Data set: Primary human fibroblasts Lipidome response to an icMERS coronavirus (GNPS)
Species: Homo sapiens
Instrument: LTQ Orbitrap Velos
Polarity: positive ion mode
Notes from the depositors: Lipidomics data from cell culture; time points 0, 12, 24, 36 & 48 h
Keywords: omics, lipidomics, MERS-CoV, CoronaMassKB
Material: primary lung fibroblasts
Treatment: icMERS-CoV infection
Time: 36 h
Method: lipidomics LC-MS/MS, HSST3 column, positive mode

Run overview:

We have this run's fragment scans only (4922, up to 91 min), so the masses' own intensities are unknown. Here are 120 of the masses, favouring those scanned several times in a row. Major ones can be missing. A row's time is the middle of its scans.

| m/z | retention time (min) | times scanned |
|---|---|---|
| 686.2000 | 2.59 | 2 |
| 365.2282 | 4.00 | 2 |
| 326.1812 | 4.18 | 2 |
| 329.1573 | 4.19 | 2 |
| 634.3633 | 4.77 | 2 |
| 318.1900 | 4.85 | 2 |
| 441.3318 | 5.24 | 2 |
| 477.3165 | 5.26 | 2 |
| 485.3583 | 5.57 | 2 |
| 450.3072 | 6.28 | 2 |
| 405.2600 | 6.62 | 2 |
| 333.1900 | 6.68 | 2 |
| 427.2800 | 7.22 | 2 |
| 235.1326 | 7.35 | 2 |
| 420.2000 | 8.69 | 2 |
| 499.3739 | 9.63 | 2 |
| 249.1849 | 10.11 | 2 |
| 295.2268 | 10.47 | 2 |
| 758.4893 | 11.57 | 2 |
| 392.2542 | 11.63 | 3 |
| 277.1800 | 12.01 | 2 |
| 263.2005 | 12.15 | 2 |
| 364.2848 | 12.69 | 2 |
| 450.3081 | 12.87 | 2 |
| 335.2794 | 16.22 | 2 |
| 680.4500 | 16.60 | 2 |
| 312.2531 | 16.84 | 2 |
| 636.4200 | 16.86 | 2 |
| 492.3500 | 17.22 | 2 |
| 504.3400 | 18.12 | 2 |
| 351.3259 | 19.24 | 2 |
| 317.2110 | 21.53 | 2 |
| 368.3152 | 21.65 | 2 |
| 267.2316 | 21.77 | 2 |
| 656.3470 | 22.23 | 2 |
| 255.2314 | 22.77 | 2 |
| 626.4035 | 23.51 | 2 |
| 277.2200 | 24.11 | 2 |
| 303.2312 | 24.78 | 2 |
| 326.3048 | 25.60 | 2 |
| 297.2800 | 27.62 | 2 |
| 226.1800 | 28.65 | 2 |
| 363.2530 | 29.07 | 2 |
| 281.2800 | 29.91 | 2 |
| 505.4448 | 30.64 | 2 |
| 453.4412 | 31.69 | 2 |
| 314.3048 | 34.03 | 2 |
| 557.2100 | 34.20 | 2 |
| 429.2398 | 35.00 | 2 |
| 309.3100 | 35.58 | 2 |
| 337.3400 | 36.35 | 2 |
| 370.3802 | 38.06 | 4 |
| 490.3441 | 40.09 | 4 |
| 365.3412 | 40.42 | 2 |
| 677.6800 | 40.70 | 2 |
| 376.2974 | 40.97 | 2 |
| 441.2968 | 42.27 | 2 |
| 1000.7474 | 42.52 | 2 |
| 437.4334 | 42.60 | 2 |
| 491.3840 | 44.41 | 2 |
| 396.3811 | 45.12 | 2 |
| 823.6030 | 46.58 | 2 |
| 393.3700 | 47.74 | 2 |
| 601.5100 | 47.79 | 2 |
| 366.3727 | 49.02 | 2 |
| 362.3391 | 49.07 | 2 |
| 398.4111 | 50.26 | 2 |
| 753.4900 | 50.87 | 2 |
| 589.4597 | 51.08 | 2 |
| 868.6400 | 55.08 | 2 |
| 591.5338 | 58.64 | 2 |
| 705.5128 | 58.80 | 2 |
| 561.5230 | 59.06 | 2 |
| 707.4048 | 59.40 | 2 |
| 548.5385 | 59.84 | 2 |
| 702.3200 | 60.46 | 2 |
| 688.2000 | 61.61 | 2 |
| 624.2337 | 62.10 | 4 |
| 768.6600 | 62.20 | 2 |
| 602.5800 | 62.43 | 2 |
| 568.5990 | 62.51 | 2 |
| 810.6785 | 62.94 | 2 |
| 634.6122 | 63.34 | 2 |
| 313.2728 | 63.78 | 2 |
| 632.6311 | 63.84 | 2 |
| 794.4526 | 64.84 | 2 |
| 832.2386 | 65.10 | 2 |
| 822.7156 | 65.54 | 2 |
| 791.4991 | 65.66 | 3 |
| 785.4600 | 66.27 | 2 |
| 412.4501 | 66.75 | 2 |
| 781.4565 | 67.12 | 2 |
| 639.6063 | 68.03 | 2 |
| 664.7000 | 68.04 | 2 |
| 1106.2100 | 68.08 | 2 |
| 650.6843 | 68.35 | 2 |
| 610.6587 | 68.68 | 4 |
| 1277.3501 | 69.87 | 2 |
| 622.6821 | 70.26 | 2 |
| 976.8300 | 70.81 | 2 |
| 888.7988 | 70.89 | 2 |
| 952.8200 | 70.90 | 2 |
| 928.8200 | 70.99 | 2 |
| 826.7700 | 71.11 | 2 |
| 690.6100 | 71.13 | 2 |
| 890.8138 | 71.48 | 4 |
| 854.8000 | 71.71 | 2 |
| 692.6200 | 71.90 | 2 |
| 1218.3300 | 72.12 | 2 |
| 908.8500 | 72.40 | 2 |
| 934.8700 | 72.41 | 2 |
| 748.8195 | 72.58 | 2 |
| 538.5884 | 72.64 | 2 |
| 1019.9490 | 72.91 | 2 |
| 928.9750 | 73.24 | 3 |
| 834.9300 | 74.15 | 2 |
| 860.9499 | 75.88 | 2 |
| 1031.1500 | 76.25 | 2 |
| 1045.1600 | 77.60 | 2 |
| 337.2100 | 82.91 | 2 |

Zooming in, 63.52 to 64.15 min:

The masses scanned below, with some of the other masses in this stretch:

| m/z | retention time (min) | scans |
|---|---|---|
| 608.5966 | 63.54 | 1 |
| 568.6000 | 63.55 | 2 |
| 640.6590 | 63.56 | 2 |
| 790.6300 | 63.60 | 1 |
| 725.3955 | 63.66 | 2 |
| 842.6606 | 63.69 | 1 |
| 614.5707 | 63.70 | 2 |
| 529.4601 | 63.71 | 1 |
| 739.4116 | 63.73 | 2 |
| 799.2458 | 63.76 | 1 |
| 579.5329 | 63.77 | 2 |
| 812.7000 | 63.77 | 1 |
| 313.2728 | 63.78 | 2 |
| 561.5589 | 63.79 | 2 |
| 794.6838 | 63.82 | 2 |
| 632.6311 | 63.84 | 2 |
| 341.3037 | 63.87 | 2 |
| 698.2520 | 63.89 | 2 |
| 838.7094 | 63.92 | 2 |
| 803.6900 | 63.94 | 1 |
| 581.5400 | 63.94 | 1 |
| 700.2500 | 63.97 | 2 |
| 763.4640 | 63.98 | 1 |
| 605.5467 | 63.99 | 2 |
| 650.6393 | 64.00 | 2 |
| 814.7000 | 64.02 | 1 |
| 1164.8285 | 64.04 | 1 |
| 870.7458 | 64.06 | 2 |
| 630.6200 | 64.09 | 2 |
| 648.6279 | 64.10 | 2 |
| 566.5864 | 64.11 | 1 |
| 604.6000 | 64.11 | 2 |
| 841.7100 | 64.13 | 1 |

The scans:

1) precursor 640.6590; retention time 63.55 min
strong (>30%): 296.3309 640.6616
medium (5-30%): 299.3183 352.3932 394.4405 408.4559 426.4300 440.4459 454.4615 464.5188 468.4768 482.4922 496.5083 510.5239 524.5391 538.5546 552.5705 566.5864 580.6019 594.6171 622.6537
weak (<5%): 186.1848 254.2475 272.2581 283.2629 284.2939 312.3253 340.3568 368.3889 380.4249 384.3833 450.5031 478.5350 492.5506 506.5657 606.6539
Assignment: Mass differences fit C2H6O to 594.6171. Formula candidates: C41H86NO3+ 0.48.

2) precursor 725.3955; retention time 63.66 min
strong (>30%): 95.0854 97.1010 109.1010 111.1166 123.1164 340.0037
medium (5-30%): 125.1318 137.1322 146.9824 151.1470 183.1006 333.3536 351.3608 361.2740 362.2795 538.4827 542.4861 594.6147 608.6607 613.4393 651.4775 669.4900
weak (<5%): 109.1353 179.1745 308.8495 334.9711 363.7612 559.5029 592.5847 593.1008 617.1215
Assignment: Small ions: 137.1322 C10H17+, 125.1318 C9H17+, 123.1164 C9H15+, 111.1166 C8H15+, 109.1010 C8H13+, 97.1010 C7H13+, 95.0854 C7H11+.

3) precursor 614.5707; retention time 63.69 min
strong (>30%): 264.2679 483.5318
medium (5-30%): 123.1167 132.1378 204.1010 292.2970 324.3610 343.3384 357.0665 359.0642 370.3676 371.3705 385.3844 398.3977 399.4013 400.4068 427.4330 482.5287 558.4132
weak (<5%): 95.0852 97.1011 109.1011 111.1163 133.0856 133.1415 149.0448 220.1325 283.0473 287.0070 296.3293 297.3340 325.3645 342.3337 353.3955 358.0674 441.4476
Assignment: Ion formula probably C37H76NO5+. This scan alone may not settle the call.

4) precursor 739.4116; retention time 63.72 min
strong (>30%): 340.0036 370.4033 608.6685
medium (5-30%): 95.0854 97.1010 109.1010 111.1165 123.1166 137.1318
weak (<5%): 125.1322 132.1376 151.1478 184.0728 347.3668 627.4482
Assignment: Small ions: 123.1166 C9H15+, 111.1165 C8H15+, 109.1010 C8H13+, 97.1010 C7H13+, 95.0854 C7H11+.

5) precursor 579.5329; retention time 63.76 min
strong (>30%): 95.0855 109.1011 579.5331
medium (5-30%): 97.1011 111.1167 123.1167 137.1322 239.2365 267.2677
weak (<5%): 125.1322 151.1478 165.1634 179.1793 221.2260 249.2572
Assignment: Ion formula probably C37H71O4+.
Fragment ions:
  579.5331: C37H71O4+ (precursor)
  267.2677: C18H35O+
  249.2572: C18H33+
  239.2365: C16H31O+
  221.2260: C16H29+
  165.1634: C12H21+
  151.1478: C11H19+
  137.1322: C10H17+
  125.1322: C9H17+
  123.1167: C9H15+
  111.1167: C8H15+
  109.1011: C8H13+
  97.1011: C7H13+
  95.0855: C7H11+

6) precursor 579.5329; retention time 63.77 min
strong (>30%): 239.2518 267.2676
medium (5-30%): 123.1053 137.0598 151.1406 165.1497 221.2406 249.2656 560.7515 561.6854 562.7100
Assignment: Composition C37H71O4+; not identified further. This scan alone may not settle the call.

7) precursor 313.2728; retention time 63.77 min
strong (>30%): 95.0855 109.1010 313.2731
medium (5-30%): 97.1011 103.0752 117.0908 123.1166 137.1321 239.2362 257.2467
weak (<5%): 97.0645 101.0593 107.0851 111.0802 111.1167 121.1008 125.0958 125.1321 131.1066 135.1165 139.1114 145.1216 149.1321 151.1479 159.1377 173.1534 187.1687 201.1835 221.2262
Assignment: Likely the lipid MG 16:0 (C19H38O4, [M+H-H2O]+).
Fragment ions:
  313.2731: C19H37O3+ (precursor)
  257.2467: C16H33O2+ (loss of C3H4O)
  239.2362: C16H31O+ (loss of C3H6O2)
  137.1321: C10H17+
  131.1066: C7H15O2+
  123.1166: C9H15+
  121.1008: C9H13+
  117.0908: C6H13O2+
  111.1167: C8H15+
  109.1010: C8H13+
  103.0752: C5H11O2+
  97.1011: C7H13+
  95.0855: C7H11+

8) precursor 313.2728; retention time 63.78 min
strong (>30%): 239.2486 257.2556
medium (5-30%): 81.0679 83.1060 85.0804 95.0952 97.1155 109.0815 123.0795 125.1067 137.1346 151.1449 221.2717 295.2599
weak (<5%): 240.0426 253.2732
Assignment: Composition C19H37O3+; not identified further. This scan alone may not settle the call. Some main peaks are unassigned, so the spectrum may be mixed.

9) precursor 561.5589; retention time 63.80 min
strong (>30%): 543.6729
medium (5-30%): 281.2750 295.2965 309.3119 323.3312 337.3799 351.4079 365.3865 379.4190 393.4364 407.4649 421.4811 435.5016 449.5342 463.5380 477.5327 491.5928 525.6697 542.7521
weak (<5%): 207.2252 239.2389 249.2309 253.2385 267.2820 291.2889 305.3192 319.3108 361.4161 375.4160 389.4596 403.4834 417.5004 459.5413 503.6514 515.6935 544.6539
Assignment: Ion formula probably C38H73O2+. This scan alone may not settle the call. Some main peaks are unassigned, so the spectrum may be mixed.

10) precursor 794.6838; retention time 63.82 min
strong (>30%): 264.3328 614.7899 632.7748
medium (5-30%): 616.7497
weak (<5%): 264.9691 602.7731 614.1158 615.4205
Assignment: Composition C48H92NO7+; not identified further. This scan alone may not settle the call. Some main peaks are unassigned, so the spectrum may be mixed.

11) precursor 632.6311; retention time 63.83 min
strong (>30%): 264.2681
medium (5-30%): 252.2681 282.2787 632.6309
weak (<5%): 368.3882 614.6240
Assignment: [M+H-H2O]+ of Cer 18:1;O2/24:0, C42H83NO3 (rule-based lipid annotation).
Fragment ions:
  632.6309: C42H82NO2+ (precursor)
  282.2787: C18H36NO+
  264.2681: C18H34N+
  252.2681: C17H34N+

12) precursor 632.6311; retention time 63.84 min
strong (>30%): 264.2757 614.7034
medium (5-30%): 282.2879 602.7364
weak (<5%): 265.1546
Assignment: Composition C42H82NO2+; not identified further. This scan alone may not settle the call. Some main peaks are unassigned, so the spectrum may be mixed.

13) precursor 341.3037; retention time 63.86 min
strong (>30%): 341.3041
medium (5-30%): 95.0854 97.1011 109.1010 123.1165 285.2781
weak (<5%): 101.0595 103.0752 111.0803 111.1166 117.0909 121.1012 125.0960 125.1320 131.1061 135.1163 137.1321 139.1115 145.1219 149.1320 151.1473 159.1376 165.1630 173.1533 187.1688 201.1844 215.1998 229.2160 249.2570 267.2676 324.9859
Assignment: Likely the lipid MG 18:0 (C21H42O4, [M+H-H2O]+).
Fragment ions:
  341.3041: C21H41O3+ (precursor)
  285.2781: C18H37O2+ (loss of C3H4O)
  267.2676: C18H35O+ (loss of C3H6O2)
  249.2570: C18H33+ (loss of C3H8O3)
  229.2160: C14H29O2+
  151.1473: C11H19+
  139.1115: C9H15O+
  137.1321: C10H17+
  135.1163: C10H15+
  123.1165: C9H15+
  121.1012: C9H13+
  117.0909: C6H13O2+
  111.1166: C8H15+
  109.1010: C8H13+
  103.0752: C5H11O2+
  97.1011: C7H13+
  95.0854: C7H11+

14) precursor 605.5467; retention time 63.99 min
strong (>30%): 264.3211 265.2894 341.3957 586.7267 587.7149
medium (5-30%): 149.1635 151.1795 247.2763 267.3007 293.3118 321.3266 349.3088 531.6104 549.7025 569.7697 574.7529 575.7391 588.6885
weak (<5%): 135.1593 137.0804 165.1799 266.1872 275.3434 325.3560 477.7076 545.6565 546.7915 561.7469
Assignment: Composition C39H73O4+; not identified further. This scan alone may not settle the call.

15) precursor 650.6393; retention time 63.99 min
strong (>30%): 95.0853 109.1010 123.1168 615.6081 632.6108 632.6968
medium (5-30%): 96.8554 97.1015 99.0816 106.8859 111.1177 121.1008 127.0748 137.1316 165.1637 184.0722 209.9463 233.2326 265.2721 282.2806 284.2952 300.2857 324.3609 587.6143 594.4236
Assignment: A weak lead: Cer 42:1;O2, C42H83NO3, [M+H]+.
Fragment ions:
  615.6081: C42H79O2+ (loss of H2O + NH3)
  587.6143: C41H79O+ (loss of CH5NO2)
  324.3609: C22H46N+
  284.2952: C18H38NO+
  282.2806: C18H36NO+
  165.1637: C12H21+
  137.1316: C10H17+
  127.0748: C7H11O2+
  123.1168: C9H15+
  121.1008: C9H13+
  111.1177: C8H15+
  109.1010: C8H13+
  99.0816: C6H11O+
  97.1015: C7H13+
  95.0853: C7H11+

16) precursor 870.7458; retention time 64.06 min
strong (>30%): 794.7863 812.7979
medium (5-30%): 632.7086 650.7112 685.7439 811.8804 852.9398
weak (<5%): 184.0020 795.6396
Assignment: Ion formula probably C51H100NO9+. This scan alone may not settle the call. Some main peaks are unassigned, so the spectrum may be mixed.

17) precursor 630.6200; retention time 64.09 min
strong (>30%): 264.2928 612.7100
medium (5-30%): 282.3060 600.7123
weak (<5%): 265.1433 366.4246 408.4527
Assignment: Composition C42H80NO2+; not identified further. This scan alone may not settle the call. Some main peaks are unassigned, so the spectrum may be mixed.

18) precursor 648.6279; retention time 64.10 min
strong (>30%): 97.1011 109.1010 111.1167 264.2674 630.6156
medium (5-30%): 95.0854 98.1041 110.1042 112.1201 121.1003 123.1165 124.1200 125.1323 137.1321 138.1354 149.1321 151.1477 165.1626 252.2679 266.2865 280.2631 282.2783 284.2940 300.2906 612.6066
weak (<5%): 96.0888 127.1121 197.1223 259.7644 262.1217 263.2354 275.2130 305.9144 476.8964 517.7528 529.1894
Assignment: Cer 18:1;O2/24:1, C42H81NO3, [M+H]+; ceramide by its class-specific fragments.
Fragment ions:
  630.6156: C42H80NO2+ (loss of H2O)
  612.6066: C42H78NO+ (loss of 2 H2O)
  300.2906: C18H38NO2+
  284.2940: C18H38NO+
  282.2783: C18H36NO+
  280.2631: C18H34NO+
  264.2674: C18H34N+
  263.2354: C18H31O+
  252.2679: C17H34N+
  165.1626: C12H21+
  151.1477: C11H19+
  149.1321: C11H17+
  137.1321: C10H17+
  127.1121: C8H15O+
  125.1323: C9H17+
  123.1165: C9H15+
  121.1003: C9H13+
  111.1167: C8H15+
  109.1010: C8H13+
  97.1011: C7H13+
  95.0854: C7H11+

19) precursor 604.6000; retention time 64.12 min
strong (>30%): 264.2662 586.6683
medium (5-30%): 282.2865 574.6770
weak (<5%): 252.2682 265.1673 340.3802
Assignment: [M+H-H2O]+ of Cer 18:1;O2/22:0, C40H79NO3 (rule-based lipid annotation).
Fragment ions:
  264.2662: C18H34N+

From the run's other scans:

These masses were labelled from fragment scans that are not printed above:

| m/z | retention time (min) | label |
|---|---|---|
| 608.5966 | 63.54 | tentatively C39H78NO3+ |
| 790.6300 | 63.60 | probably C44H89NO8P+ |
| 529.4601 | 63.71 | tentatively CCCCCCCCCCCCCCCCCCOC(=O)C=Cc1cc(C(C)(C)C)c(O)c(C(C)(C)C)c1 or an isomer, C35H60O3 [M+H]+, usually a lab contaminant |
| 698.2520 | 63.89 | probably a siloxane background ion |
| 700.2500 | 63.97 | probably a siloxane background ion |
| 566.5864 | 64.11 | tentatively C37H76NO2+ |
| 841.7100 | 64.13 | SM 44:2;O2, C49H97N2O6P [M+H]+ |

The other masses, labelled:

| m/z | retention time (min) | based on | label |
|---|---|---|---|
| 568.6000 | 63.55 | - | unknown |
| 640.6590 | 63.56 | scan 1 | unknown |
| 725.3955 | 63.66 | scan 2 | unknown |
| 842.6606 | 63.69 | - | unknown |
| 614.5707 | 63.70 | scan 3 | tentatively C37H76NO5+ |
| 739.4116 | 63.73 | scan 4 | unknown |
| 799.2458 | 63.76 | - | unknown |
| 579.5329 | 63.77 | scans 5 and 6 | tentatively C37H71O4+ |
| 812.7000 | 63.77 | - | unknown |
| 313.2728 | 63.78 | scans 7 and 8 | likely MG 16:0, C19H38O4 [M+H-H2O]+ |
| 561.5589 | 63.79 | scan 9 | tentatively C38H73O2+ (the spectrum may be mixed) |
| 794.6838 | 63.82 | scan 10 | probably C48H92NO7+ (the spectrum may be mixed) |
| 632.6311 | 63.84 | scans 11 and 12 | Cer 18:1;O2/24:0, C42H83NO3 [M+H-H2O]+ |
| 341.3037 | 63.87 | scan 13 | likely MG 18:0, C21H42O4 [M+H-H2O]+ |
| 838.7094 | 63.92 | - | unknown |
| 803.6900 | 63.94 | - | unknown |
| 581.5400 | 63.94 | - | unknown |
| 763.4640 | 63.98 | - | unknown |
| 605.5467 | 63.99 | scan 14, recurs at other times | probably C39H73O4+ (perhaps background, or a peak's tail) |
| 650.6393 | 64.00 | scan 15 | tentatively Cer 42:1;O2, C42H83NO3 [M+H]+ |
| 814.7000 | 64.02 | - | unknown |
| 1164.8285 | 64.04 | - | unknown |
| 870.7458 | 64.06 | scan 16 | tentatively C51H100NO9+ (the spectrum may be mixed) |
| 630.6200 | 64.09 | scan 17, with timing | probably [M+H-H2O]+ of the molecule that gives 648.6279 (Cer 18:1;O2/24:1) |
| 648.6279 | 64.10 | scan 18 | Cer 18:1;O2/24:1, C42H81NO3 [M+H]+ |
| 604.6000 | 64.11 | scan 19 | Cer 18:1;O2/22:0, C40H79NO3 [M+H-H2O]+ |

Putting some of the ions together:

- At 64.10 min, 2 masses probably come from one molecule, Cer 18:1;O2/24:1 (C42H81NO3): 648.6279 [M+H]+ and 630.6200 [M+H-H2O]+.